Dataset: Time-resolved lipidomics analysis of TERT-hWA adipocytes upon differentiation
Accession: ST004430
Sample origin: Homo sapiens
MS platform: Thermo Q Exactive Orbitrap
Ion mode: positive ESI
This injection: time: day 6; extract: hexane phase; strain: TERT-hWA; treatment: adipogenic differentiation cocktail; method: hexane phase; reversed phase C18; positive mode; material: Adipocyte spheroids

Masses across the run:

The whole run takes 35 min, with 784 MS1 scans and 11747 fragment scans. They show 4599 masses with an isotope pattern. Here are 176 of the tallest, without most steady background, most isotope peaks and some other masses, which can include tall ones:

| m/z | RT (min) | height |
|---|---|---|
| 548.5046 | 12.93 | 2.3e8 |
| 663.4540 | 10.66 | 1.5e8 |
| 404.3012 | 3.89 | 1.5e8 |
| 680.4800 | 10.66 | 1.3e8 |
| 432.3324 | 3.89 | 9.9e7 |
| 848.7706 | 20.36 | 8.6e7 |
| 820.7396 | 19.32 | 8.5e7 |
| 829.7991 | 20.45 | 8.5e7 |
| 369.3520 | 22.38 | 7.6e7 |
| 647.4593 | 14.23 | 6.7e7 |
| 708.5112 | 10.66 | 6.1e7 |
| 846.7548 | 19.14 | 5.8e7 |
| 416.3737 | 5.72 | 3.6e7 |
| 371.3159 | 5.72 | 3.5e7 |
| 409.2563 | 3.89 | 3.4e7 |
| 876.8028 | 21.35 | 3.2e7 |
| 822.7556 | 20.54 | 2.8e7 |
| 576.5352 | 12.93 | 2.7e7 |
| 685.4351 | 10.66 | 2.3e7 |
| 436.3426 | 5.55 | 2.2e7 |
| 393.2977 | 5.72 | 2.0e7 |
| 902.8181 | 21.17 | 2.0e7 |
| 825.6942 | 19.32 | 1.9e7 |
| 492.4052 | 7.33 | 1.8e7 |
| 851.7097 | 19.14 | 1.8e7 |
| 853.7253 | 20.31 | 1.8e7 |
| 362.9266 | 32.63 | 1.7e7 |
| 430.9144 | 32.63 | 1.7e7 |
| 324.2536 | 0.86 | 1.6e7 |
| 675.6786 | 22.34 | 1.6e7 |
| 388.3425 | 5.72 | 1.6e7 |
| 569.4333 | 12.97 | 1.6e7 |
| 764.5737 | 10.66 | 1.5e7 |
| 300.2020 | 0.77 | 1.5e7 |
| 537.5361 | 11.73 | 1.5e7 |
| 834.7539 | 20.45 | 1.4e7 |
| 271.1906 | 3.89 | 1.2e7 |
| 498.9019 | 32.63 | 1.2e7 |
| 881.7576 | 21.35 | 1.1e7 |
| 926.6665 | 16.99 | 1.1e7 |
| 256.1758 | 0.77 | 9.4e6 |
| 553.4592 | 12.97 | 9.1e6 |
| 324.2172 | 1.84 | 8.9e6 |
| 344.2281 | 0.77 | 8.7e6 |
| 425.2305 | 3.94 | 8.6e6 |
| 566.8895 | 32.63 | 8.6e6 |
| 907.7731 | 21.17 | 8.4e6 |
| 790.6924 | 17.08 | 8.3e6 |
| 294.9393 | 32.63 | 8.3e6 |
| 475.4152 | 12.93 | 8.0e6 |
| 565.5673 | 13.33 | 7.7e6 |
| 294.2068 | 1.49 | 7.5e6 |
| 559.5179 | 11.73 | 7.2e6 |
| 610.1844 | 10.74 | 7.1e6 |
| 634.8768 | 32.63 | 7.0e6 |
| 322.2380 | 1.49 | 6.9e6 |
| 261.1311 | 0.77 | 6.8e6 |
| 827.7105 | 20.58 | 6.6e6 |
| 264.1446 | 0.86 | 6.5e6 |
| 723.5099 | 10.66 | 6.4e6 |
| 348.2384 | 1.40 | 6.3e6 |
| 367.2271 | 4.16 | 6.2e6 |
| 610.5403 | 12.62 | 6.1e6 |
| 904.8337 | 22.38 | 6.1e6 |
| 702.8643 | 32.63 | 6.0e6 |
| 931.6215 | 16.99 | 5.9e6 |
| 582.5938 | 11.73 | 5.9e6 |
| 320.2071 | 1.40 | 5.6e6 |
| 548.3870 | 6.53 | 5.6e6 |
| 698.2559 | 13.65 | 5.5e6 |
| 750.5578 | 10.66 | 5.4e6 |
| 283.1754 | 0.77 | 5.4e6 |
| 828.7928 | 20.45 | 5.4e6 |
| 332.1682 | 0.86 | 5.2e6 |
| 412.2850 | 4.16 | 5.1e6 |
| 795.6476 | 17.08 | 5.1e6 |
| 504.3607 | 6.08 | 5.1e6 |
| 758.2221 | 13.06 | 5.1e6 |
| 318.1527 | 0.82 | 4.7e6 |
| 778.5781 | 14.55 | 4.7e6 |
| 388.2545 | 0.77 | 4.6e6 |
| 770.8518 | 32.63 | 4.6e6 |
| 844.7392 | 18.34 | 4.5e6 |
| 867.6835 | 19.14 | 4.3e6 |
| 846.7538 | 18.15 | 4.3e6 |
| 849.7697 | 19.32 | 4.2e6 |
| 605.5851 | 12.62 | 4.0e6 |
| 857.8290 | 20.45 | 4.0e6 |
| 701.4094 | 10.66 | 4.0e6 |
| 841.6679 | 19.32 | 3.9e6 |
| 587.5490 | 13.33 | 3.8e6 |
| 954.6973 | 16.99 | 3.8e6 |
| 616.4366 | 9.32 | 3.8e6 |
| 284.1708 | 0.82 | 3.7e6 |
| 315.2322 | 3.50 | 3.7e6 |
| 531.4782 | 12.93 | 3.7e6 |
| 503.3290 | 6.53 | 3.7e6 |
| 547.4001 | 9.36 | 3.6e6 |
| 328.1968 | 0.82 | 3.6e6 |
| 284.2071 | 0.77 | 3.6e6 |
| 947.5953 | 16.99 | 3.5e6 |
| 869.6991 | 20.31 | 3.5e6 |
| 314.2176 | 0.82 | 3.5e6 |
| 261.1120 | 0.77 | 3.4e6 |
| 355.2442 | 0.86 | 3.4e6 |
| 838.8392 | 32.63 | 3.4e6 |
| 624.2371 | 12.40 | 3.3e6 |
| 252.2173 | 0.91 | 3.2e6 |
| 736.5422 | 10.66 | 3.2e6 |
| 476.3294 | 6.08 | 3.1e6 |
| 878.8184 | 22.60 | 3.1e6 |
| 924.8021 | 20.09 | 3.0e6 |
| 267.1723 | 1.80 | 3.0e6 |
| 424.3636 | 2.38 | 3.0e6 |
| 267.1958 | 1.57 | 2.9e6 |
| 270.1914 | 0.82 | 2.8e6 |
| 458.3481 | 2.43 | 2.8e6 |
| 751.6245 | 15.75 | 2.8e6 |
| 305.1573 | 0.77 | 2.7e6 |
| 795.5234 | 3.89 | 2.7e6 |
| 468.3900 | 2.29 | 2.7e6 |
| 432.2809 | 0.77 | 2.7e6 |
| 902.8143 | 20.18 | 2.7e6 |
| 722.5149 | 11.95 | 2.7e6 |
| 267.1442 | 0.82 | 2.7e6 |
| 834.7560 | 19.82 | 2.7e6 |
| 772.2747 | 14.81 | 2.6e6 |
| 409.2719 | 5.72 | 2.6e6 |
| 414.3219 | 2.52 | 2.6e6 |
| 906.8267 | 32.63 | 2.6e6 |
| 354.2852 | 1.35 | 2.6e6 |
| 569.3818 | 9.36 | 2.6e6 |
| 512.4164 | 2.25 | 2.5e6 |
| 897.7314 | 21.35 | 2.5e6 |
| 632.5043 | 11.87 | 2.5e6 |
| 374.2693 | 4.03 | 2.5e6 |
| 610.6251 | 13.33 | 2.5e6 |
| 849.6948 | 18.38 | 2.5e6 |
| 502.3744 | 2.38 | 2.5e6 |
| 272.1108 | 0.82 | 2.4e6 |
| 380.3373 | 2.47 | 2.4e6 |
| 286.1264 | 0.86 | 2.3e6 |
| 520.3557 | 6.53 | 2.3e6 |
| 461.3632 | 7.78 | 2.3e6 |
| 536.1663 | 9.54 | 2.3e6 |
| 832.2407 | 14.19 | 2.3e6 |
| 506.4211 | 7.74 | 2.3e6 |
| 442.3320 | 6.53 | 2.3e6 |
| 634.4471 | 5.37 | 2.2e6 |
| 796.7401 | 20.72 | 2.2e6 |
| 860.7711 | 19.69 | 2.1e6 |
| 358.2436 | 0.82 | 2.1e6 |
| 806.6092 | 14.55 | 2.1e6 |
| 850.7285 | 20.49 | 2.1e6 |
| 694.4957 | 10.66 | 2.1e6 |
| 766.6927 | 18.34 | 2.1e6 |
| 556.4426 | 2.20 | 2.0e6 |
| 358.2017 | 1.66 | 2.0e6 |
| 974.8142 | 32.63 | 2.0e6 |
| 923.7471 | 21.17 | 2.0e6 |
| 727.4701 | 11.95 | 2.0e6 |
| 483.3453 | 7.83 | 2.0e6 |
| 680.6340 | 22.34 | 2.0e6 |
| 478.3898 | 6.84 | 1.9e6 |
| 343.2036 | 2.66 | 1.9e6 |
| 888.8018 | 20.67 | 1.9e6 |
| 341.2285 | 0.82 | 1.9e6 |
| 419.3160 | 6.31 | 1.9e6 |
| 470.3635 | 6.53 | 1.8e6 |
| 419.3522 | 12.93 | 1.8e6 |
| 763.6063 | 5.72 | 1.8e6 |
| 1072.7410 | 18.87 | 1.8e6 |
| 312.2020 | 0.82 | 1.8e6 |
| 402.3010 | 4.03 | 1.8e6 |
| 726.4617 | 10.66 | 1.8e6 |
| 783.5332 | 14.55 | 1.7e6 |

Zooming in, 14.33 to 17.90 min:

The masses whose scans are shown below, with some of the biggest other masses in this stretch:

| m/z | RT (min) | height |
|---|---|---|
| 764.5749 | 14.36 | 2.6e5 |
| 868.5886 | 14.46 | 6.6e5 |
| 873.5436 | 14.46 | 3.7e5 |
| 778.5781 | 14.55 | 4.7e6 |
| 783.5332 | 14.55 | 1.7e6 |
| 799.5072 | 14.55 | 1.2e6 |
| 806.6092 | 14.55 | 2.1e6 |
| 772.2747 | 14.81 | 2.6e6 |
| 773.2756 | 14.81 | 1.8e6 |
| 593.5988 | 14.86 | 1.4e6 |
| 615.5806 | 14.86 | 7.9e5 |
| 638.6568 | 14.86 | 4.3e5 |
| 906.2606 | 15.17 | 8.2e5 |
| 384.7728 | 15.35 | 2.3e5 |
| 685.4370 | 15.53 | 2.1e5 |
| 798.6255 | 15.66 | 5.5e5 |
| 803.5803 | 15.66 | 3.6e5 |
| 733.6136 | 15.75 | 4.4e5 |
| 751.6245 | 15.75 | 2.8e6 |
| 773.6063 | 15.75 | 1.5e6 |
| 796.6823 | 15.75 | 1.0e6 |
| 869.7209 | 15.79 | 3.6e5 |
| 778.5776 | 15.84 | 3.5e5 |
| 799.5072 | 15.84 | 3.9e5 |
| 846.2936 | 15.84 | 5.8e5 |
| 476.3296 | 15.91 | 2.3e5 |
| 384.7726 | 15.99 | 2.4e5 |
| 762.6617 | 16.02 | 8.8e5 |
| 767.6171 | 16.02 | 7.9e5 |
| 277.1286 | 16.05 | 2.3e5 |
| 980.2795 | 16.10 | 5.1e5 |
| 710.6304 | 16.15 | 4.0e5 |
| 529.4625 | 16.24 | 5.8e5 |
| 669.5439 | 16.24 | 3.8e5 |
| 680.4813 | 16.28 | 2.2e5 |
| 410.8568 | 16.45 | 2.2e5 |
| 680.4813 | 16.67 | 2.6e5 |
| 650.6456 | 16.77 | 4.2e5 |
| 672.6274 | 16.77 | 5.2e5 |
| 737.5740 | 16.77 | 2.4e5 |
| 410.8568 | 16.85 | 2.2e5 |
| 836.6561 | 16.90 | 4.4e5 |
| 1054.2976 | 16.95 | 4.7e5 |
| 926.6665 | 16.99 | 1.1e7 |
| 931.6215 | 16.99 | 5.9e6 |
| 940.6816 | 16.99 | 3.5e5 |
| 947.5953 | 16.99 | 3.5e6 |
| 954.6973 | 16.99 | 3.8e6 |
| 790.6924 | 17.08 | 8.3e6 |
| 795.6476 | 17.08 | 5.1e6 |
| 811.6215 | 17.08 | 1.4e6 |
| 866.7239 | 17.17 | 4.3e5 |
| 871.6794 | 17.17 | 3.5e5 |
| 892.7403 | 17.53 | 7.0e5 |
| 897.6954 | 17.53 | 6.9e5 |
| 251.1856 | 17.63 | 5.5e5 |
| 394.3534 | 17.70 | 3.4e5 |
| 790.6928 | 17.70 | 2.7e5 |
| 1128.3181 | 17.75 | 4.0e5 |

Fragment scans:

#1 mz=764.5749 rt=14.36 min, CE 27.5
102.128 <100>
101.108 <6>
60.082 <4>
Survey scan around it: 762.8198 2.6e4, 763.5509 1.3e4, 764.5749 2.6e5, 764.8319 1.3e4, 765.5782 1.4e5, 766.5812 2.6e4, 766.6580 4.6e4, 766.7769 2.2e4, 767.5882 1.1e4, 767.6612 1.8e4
By mass alone: 102.128 C6H16N+, 101.108 C5H13N2+.

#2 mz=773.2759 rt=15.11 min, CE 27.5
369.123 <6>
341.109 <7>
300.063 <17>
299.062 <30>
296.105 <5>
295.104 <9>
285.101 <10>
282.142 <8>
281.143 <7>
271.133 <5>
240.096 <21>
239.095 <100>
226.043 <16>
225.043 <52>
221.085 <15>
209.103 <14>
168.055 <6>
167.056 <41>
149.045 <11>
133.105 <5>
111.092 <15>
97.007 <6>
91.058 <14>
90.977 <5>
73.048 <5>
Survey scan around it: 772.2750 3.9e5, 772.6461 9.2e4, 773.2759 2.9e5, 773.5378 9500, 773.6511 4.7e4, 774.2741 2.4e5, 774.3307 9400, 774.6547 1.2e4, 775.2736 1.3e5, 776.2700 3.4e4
Reads as siloxane background ion. Estimated probability 0.95.

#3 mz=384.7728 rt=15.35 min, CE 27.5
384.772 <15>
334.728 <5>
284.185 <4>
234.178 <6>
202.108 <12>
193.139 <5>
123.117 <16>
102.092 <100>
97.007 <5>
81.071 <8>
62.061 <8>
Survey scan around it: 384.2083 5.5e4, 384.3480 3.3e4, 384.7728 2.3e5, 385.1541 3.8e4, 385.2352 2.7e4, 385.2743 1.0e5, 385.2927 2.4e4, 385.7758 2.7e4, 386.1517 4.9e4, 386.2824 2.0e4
By mass alone: 123.117 C9H15+, 102.092 C5H12NO+, 81.071 C6H9+, 62.061 C2H8NO+.

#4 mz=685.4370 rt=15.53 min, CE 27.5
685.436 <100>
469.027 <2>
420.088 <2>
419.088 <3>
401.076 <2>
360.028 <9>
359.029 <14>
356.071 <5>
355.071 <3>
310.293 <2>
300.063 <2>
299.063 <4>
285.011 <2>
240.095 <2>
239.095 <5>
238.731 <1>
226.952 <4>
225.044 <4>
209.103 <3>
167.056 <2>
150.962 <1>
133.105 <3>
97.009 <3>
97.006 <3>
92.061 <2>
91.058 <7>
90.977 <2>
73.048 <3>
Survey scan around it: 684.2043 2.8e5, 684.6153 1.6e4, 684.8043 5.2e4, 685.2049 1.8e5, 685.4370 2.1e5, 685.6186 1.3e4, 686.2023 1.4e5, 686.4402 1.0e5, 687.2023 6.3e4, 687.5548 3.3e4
Composition C42H63NaO4P+; not identified further. Another ion of the same compound would help confirm this.

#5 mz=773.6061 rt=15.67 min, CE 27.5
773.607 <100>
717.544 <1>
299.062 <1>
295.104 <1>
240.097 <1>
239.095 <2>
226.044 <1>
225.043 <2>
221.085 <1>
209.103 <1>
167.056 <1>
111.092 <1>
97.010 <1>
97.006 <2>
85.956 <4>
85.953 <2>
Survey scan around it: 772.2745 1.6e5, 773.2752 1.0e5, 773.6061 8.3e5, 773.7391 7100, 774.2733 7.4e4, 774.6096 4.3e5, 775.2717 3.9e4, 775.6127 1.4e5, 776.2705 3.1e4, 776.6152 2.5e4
Best ion formula, uncertain: C49H82NaO5+. Another ion of the same compound would help confirm this.

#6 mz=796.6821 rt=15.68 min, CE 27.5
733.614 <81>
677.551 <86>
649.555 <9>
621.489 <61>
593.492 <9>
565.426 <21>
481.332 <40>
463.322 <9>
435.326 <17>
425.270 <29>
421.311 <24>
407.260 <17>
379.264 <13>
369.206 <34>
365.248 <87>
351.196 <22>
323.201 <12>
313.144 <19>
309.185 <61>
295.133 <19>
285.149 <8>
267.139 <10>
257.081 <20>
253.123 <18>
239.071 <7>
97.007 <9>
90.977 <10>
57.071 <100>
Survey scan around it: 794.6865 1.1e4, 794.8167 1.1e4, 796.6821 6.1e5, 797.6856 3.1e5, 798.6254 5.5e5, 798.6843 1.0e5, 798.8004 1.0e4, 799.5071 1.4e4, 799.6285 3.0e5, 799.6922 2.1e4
Best ion formula, uncertain: C51H90NO5+. Estimated probability 0.59.
Assigned peaks:
  m/z 733.614 C49H81O4+
  m/z 435.326 C30H43O2+
  m/z 425.270 C27H37O4+
  m/z 421.311 C29H41O2+
  m/z 407.260 C27H35O3+
  m/z 379.264 C26H35O2+
  m/z 369.206 C23H29O4+
  m/z 365.248 C25H33O2+
  m/z 351.196 C23H27O3+
  m/z 323.201 C22H27O2+
  m/z 313.144 C19H21O4+
  m/z 309.185 C21H25O2+
  m/z 295.133 C19H19O3+
  m/z 267.139 C18H19O2+
  m/z 257.081 C15H13O4+
  m/z 253.123 C17H17O2+
  m/z 239.071 C15H11O3+
  m/z 57.071 C4H9+

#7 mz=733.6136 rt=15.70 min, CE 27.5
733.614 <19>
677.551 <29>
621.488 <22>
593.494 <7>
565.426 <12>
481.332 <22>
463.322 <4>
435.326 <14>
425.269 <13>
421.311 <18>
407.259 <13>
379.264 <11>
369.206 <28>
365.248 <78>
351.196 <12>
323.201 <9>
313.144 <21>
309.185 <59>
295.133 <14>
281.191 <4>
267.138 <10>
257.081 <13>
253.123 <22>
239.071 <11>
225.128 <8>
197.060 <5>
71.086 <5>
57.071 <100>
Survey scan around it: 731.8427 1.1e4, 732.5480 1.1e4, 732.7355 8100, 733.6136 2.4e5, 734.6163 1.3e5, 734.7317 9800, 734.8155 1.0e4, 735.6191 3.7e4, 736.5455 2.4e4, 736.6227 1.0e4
Appears at about the same time as scan 6, whose fragments include this mass, so it may be a piece broken off in the ion source. From this scan alone: Best ion formula, uncertain: C49H81O4+. Another ion of the same compound would help confirm this. Estimated probability 0.79.
Assigned peaks:
  m/z 733.614 precursor
  m/z 593.494 C40H65O3+ loss of C9H16O
  m/z 565.426 C37H57O4+ loss of C12H24
  m/z 481.332 C31H45O4+
  m/z 463.322 C31H43O3+
  m/z 435.326 C30H43O2+
  m/z 425.269 C27H37O4+
  m/z 421.311 C29H41O2+
  m/z 407.259 C27H35O3+
  m/z 379.264 C26H35O2+
  m/z 369.206 C23H29O4+
  m/z 365.248 C25H33O2+
  m/z 351.196 C23H27O3+
  m/z 313.144 C19H21O4+
  m/z 309.185 C21H25O2+
  m/z 295.133 C19H19O3+
  m/z 281.191 C20H25O+
  m/z 267.138 C18H19O2+
  m/z 257.081 C15H13O4+
  m/z 253.123 C17H17O2+
  m/z 239.071 C15H11O3+
  m/z 225.128 C16H17O+
  m/z 197.060 C13H9O2+
  m/z 71.086 C5H11+
  m/z 57.071 C4H9+

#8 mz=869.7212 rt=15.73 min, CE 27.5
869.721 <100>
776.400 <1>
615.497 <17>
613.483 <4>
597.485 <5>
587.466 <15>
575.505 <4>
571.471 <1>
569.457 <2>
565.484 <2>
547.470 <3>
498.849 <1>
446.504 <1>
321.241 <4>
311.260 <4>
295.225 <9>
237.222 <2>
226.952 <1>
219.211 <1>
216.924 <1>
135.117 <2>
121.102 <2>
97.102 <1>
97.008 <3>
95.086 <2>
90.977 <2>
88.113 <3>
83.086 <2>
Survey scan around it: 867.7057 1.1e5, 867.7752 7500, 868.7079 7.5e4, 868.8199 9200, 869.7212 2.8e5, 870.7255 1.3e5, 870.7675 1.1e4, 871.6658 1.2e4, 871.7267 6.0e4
Best ion formula, uncertain: C53H98NaO7+.
Assigned peaks:
  m/z 869.721 precursor
  m/z 615.497 C37H68NaO5+
  m/z 613.483 C37H66NaO5+
  m/z 587.466 C35H64NaO5+
  m/z 571.471 C35H64NaO4+
  m/z 569.457 C35H62NaO4+
  m/z 321.241 C18H34NaO3+
  m/z 311.260 C19H35O3+
  m/z 295.225 C16H32NaO3+
  m/z 237.222 C16H29O+
  m/z 219.211 C16H27+
  m/z 135.117 C10H15+
  m/z 121.102 C9H13+
  m/z 97.102 C7H13+
  m/z 95.086 C7H11+
  m/z 83.086 C6H11+

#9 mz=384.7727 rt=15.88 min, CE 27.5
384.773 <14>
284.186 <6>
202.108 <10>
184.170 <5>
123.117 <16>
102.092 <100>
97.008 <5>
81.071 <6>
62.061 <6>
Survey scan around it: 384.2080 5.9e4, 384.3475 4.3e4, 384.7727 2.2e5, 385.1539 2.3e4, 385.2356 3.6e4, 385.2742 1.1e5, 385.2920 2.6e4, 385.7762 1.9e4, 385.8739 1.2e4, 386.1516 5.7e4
By mass alone: 123.117 C9H15+, 102.092 C5H12NO+, 81.071 C6H9+, 62.061 C2H8NO+.

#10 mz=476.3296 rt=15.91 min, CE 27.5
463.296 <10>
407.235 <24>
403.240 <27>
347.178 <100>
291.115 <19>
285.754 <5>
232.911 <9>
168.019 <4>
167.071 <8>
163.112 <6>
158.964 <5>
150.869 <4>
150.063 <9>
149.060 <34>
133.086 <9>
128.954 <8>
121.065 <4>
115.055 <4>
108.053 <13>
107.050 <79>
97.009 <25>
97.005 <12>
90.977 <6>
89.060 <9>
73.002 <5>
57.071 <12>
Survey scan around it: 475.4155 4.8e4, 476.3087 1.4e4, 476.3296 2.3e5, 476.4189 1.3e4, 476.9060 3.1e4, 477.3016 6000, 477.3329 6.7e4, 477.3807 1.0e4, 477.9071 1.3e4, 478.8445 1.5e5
By mass alone: 163.112 C11H15O+, 133.086 C6H13O3+, 107.050 C7H7O+, 89.060 C4H9O2+. Candidate ion formulas, none certain: C28H47NO3P+ 0.27.

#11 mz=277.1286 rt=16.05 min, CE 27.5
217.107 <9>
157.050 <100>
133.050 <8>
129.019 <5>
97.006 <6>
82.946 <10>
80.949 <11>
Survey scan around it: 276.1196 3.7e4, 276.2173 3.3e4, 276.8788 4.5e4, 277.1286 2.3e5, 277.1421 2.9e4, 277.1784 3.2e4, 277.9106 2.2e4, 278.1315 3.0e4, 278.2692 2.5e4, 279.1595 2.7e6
Likely Triethyl citrate, CCOC(=O)CC(O)(CC(=O)OCC)C(=O)OCC (C12H20O7, [M+H]+). Estimated probability 0.88. Class: Carboxylic acids and derivatives.
Candidates for C12H20O7 [M+H]+, with the chance of each:
  Triethyl citrate, CCOC(=O)CC(O)(CC(=O)OCC)C(=O)OCC, p=0.88
  something else, p=0.12
Assigned peaks:
  m/z 217.107 C10H17O5+ loss of C2H4O2
  m/z 157.050 C7H9O4+ loss of C5H12O3
  m/z 133.050 C5H9O4+ loss of C7H12O3
  m/z 129.019 C5H5O4+ loss of C7H16O3

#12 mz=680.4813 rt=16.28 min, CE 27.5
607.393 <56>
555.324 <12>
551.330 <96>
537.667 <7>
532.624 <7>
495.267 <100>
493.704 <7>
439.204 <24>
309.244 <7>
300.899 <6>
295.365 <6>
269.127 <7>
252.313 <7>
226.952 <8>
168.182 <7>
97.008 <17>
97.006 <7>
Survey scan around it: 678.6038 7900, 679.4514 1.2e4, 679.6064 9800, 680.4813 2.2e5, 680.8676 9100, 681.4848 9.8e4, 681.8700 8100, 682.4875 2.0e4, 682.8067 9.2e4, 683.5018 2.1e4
Tentatively Tris(2,4-di-tert-butylphenyl)phosphate, CC(C)(C)c1ccc(OP(=O)(Oc2ccc(C(C)(C)C)cc2C(C)(C)C)Oc2ccc(C(C)(C)C)cc2C(C)(C)C)c(C(C)(C)C)c1 (C42H63O4P, [M+NH4]+). Estimated probability 0.62. Class: Organic phosphoric acids and derivatives.
Candidates for C42H63O4P [M+NH4]+, with the chance of each:
  Tris(2,4-di-tert-butylphenyl)phosphate, CC(C)(C)c1ccc(OP(=O)(Oc2ccc(C(C)(C)C)cc2C(C)(C)C)Oc2ccc(C(C)(C)C)cc2C(C)(C)C)c(C(C)(C)C)c1, p=0.62
  something else, p=0.38
Assigned peaks:
  m/z 607.393 C38H56O4P+ loss of C4H11N
  m/z 551.330 C34H48O4P+ loss of C8H19N
  m/z 495.267 C30H40O4P+ loss of C12H27N
  m/z 439.204 C26H32O4P+
  m/z 97.006 CH6O3P+

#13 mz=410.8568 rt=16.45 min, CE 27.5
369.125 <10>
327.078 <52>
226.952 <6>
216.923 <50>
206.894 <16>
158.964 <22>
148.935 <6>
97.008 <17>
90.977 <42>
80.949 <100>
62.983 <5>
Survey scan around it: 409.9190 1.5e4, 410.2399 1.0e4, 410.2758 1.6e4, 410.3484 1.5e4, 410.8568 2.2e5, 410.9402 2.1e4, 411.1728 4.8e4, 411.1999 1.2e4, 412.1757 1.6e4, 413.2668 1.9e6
Likely salt cluster ion: C4H4O8Cl2Na7+. Estimated probability 0.89.

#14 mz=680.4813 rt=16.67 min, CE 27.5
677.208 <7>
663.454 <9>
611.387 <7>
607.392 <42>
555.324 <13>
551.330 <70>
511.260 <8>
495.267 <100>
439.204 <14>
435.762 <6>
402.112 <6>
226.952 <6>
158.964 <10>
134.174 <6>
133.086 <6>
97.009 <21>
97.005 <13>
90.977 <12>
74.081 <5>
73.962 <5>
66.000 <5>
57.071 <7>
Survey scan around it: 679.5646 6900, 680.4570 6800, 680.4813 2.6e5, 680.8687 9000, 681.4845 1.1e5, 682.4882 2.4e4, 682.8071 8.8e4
Best ion formula, uncertain: C42H67NO4P+. Estimated probability 0.64. Class: Organic phosphoric acids and derivatives.
Assigned peaks:
  m/z 663.454 C42H64O4P+ loss of NH3
  m/z 607.392 C38H56O4P+ loss of C4H11N
  m/z 551.330 C34H48O4P+ loss of C8H19N
  m/z 495.267 C30H40O4P+ loss of C12H27N
  m/z 97.005 CH6O3P+
  m/z 57.071 C4H9+

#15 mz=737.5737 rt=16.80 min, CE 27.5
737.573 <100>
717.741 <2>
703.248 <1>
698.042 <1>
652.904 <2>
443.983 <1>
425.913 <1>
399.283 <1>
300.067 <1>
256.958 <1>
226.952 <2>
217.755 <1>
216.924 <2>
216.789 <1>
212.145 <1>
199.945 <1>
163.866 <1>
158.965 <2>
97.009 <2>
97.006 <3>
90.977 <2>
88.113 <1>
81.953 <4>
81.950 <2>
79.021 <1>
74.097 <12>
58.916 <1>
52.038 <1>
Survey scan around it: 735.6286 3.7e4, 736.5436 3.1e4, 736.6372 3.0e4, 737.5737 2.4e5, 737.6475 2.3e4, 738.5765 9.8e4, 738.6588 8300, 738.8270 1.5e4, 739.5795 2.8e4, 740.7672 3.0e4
By mass alone: 88.113 C5H14N+, 74.097 C4H12N+.

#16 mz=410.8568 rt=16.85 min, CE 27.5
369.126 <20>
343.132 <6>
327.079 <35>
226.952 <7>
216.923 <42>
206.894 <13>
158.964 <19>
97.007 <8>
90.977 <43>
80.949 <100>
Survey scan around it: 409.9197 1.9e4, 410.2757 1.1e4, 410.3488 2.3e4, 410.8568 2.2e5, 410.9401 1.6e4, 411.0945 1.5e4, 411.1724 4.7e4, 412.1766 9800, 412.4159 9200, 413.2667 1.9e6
Likely salt cluster ion: C4H4O8Cl2Na7+. Estimated probability 0.89.

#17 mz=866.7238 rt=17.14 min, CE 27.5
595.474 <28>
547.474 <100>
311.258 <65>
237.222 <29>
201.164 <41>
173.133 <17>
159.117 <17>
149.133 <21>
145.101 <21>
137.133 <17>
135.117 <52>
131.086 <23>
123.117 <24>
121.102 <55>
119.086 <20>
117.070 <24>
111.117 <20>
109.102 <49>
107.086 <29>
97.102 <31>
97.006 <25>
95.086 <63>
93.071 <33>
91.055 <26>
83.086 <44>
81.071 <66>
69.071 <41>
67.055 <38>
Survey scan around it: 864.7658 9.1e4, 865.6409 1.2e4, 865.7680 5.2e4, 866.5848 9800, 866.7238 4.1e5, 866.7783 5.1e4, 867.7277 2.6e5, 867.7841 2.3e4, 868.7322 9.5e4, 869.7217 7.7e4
Lipid: TG 52:7 (C55H92O6, [M+NH4]+).
Assigned peaks:
  m/z 595.474 C39H63O4+
  m/z 547.474 C35H63O4+
  m/z 237.222 C16H29O+
  m/z 201.164 C15H21+
  m/z 173.133 C13H17+
  m/z 159.117 C12H15+
  m/z 149.133 C11H17+
  m/z 145.101 C11H13+
  m/z 137.133 C10H17+
  m/z 135.117 C10H15+
  m/z 131.086 C10H11+
  m/z 123.117 C9H15+
  m/z 121.102 C9H13+
  m/z 119.086 C9H11+
  m/z 117.070 C9H9+
  m/z 111.117 C8H15+
  m/z 109.102 C8H13+
  m/z 107.086 C8H11+
  m/z 97.102 C7H13+
  m/z 95.086 C7H11+
  m/z 93.071 C7H9+
  m/z 91.055 C7H7+
  m/z 83.086 C6H11+
  m/z 81.071 C6H9+
  m/z 69.071 C5H9+
  m/z 67.055 C5H7+

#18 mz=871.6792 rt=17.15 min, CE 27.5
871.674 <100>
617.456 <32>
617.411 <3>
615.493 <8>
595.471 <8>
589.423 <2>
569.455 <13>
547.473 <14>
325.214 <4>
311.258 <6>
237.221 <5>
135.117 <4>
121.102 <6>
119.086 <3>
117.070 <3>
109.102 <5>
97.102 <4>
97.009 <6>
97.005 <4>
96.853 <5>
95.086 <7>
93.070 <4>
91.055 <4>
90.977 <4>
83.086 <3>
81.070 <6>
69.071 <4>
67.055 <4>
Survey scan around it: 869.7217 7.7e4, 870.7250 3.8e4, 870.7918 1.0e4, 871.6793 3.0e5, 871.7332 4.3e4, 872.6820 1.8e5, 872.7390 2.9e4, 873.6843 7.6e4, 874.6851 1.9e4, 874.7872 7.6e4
Appears at about the same time as scan 17, and the two masses fit one molecule, C55H92O6, as [M+NH4]+ there and [M+Na]+ here. From this scan alone: By mass alone: 135.117 C10H15+, 121.102 C9H13+, 119.086 C9H11+, 117.070 C9H9+, 109.102 C8H13+, 97.102 C7H13+, 95.086 C7H11+, 93.070 C7H9+, 91.055 C7H7+, 83.086 C6H11+, 81.070 C6H9+, 69.071 C5H9+, 67.055 C5H7+.

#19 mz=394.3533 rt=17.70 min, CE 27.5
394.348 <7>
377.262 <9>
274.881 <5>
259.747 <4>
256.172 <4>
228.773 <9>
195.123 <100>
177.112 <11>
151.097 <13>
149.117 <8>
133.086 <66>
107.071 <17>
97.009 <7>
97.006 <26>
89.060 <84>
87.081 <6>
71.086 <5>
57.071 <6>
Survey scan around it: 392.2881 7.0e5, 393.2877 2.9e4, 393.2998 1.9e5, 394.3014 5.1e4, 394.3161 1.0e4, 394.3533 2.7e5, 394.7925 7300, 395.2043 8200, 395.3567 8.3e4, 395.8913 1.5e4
Ion C21H48NO5+, likely [M+NH4]+ of C21H44O5; structure open. Estimated probability 0.95. Class: Organooxygen compounds.
Candidates for C21H44O5 [M+NH4]+, with the chance of each:
  2-[2-[2-(2-tridecoxyethoxy)ethoxy]ethoxy]ethanol, CCCCCCCCCCCCCOCCOCCOCCOCCO, p=0.13
  2-[2-[2-(2-tridecan-7-yloxyethoxy)ethoxy]ethoxy]ethanol, CCCCCCC(CCCCCC)OCCOCCOCCOCCO, p=0.06
  CCCCCCCCCCCC(C)OCCOCCOCCOCCO (in silico), p=0.04
  something else, p=0.77
Assigned peaks:
  m/z 195.123 C8H19O5+ loss of C13H29N
  m/z 151.097 C6H15O4+
  m/z 149.117 C7H17O3+
  m/z 107.071 C4H11O3+
  m/z 87.081 C5H11O+
  m/z 71.086 C5H11+
  m/z 57.071 C4H9+

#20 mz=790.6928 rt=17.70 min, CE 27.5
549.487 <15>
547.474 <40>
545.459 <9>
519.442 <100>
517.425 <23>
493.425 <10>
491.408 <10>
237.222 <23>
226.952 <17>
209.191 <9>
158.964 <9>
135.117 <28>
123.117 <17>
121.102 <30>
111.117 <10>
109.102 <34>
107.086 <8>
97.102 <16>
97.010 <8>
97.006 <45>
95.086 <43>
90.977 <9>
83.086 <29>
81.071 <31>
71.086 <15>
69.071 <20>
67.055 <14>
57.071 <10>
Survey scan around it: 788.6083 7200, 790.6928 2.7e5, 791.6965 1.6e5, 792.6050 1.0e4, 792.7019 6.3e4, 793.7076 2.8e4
triacylglycerol; TG 46:3; C49H88O6; [M+NH4]+.
Assigned peaks:
  m/z 547.474 C35H63O4+
  m/z 545.459 C35H61O4+
  m/z 519.442 C33H59O4+
  m/z 237.222 C16H29O+
  m/z 209.191 C14H25O+
  m/z 135.117 C10H15+
  m/z 123.117 C9H15+
  m/z 121.102 C9H13+
  m/z 111.117 C8H15+
  m/z 109.102 C8H13+
  m/z 107.086 C8H11+
  m/z 97.102 C7H13+
  m/z 95.086 C7H11+
  m/z 83.086 C6H11+
  m/z 81.071 C6H9+
  m/z 71.086 C5H11+
  m/z 69.071 C5H9+
  m/z 67.055 C5H7+
  m/z 57.071 C4H9+

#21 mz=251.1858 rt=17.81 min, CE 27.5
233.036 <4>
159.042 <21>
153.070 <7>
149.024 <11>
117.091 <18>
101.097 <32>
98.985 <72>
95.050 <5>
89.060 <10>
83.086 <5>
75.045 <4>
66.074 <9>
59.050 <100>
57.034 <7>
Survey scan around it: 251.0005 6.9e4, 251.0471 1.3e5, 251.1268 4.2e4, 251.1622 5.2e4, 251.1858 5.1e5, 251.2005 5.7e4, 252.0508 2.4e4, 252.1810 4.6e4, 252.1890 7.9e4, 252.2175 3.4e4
Ion C12H27O5+, likely [M+H]+ of C12H26O5; structure open. Estimated probability 0.98. Class: Organooxygen compounds.
Candidates for C12H26O5 [M+H]+, with the chance of each:
  Tetrapropylene glycol, CC(O)COC(C)COC(C)COC(C)CO, p=0.31
  1-[2-[2-(2-hydroxypropoxy)propoxy]propoxy]propan-2-ol, CC(O)COCC(C)OCC(C)OCC(C)O, p=0.06
  3-[3-[3-(3-hydroxypropoxy)propoxy]propoxy]propan-1-ol, OCCCOCCCOCCCOCCCO, p=0.05
  CC(O)COC(C)COCC(C)OCC(C)O, p=0.03
  something else, p=0.55
Assigned peaks:
  m/z 117.091 C6H13O2+ loss of C6H14O3
  m/z 101.097 C6H13O+ loss of C6H14O4
  m/z 95.050 C6H7O+
  m/z 89.060 C4H9O2+ loss of C8H18O3
  m/z 83.086 C6H11+
  m/z 75.045 C3H7O2+ loss of C9H20O3
  m/z 59.050 C3H7O+ loss of C9H20O4
  m/z 57.034 C3H5O+

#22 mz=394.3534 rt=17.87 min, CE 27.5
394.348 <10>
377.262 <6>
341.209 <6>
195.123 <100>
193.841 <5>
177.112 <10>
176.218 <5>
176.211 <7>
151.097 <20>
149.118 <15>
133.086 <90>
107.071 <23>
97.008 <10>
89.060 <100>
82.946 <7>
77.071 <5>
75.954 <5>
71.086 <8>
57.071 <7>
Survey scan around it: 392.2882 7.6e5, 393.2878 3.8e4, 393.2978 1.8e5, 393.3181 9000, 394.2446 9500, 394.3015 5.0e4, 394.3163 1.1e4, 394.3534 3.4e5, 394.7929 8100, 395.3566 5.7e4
Ion C21H48NO5+, likely [M+NH4]+ of C21H44O5; structure open. Estimated probability 0.96. Class: Organooxygen compounds.
Candidates for C21H44O5 [M+NH4]+, with the chance of each:
  2-[2-[2-(2-tridecoxyethoxy)ethoxy]ethoxy]ethanol, CCCCCCCCCCCCCOCCOCCOCCOCCO, p=0.13
  2-[2-[2-(2-tridecan-7-yloxyethoxy)ethoxy]ethoxy]ethanol, CCCCCCC(CCCCCC)OCCOCCOCCOCCO, p=0.06
  CCCCCCCCCCCC(C)OCCOCCOCCOCCO (in silico), p=0.04
  something else, p=0.77
Assigned peaks:
  m/z 195.123 C8H19O5+ loss of C13H29N
  m/z 151.097 C6H15O4+
  m/z 149.118 C7H17O3+
  m/z 107.071 C4H11O3+
  m/z 71.086 C5H11+
  m/z 57.071 C4H9+

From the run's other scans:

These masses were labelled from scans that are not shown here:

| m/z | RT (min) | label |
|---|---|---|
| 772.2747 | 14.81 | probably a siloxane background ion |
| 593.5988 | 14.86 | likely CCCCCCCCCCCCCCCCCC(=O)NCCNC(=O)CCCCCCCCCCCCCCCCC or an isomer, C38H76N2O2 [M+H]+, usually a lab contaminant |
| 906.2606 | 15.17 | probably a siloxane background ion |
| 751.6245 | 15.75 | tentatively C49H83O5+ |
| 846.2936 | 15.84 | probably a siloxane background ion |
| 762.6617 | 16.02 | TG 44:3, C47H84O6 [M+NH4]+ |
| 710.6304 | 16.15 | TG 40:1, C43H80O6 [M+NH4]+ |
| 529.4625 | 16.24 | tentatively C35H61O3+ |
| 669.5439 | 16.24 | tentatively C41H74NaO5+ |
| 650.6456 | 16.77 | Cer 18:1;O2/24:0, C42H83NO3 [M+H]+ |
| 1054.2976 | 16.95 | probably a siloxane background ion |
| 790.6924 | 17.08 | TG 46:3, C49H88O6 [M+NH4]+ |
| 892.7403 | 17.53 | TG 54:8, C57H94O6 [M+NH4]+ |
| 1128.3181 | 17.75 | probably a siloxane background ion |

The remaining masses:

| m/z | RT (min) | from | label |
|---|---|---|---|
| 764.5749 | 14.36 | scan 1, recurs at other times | unassigned (perhaps background, or a peak's tail) |
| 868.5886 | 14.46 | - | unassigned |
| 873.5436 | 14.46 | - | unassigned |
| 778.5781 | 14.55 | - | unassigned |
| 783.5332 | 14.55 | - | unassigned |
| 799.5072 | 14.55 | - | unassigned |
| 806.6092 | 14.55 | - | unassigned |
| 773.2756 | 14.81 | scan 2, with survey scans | probably an isotope peak of 772.2747 |
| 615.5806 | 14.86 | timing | probably [M+Na]+ of the molecule that gives 593.5988 (C38H76N2O2), usually a lab contaminant |
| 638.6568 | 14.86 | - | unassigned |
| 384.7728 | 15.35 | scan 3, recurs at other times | unassigned (perhaps background, or a peak's tail) |
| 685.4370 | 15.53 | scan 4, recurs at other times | probably C42H63NaO4P+ (perhaps background, or a peak's tail) |
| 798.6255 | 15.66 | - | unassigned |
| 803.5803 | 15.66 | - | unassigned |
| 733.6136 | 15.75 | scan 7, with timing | C49H81O4+, probably an in-source fragment of the molecule that gives 796.6823 (tentatively C51H90NO5+) |
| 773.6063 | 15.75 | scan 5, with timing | probably [M+Na]+ of the molecule that gives 751.6245 (tentatively C49H82O5) |
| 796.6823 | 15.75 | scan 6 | tentatively C51H90NO5+ |
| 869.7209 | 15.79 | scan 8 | tentatively C53H98NaO7+ |
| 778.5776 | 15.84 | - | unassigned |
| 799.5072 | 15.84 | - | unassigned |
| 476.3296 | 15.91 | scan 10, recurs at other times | unassigned (perhaps background, or a peak's tail) |
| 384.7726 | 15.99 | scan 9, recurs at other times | unassigned (perhaps background, or a peak's tail) |
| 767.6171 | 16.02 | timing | probably [M+Na]+ of the molecule that gives 762.6617 (TG 44:3) |
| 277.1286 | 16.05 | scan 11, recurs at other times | likely Triethyl citrate, C12H20O7 [M+H]+, usually a lab contaminant (perhaps background, or a peak's tail) |
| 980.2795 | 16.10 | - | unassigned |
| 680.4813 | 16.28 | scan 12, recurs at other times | tentatively Tris(2,4-di-tert-butylphenyl)phosphate, C42H63O4P [M+NH4]+, usually a lab contaminant (perhaps background, or a peak's tail) |
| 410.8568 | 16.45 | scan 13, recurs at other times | probably a salt cluster ion (perhaps background, or a peak's tail) |
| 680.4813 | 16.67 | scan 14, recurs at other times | tentatively C42H67NO4P+ (perhaps background, or a peak's tail) |
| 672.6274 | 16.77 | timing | probably [M+Na]+ of the molecule that gives 650.6456 (Cer 18:1;O2/24:0) |
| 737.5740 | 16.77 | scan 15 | unassigned |
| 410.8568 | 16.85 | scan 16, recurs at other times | probably a salt cluster ion (perhaps background, or a peak's tail) |
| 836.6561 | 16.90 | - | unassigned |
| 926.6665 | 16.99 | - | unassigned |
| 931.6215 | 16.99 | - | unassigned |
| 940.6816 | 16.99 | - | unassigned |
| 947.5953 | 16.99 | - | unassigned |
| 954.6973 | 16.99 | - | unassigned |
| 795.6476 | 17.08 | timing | probably [M+Na]+ of the molecule that gives 790.6924 (TG 46:3) |
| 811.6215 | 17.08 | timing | probably [M+K]+ of the molecule that gives 790.6924 (TG 46:3) |
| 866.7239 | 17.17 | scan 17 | TG 52:7, C55H92O6 [M+NH4]+ |
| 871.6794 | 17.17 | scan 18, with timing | probably [M+Na]+ of the molecule that gives 866.7239 (TG 52:7) |
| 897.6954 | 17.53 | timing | probably [M+Na]+ of the molecule that gives 892.7403 (TG 54:8) |
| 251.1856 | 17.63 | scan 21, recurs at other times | probably C12H26O5 [M+H]+ (perhaps background, or a peak's tail) |
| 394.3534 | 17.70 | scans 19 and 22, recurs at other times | probably C21H44O5 [M+NH4]+ (perhaps background, or a peak's tail) |
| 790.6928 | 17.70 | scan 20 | TG 46:3, C49H88O6 [M+NH4]+ |

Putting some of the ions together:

- At 14.86 min, 2 masses probably come from one molecule, likely CCCCCCCCCCCCCCCCCC(=O)NCCNC(=O)CCCCCCCCCCCCCCCCC or an isomer (C38H76N2O2), usually a lab contaminant: 593.5988 [M+H]+ and 615.5806 [M+Na]+.
- At 15.75 min, 2 masses probably come from one molecule, C49H82O5: 751.6245 [M+H]+ and 773.6063 [M+Na]+.
- At 16.02 min, 2 masses probably come from one molecule, TG 44:3 (C47H84O6): 762.6617 [M+NH4]+ and 767.6171 [M+Na]+.
- At 16.77 min, 2 masses probably come from one molecule, Cer 18:1;O2/24:0 (C42H83NO3): 650.6456 [M+H]+ and 672.6274 [M+Na]+.
- At 17.08 min, 3 masses probably come from one molecule, TG 46:3 (C49H88O6): 790.6924 [M+NH4]+, 795.6476 [M+Na]+ and 811.6215 [M+K]+.
- At 17.17 min, 2 masses probably come from one molecule, TG 52:7 (C55H92O6): 866.7239 [M+NH4]+ and 871.6794 [M+Na]+.
- At 17.53 min, 2 masses probably come from one molecule, TG 54:8 (C57H94O6): 892.7403 [M+NH4]+ and 897.6954 [M+Na]+.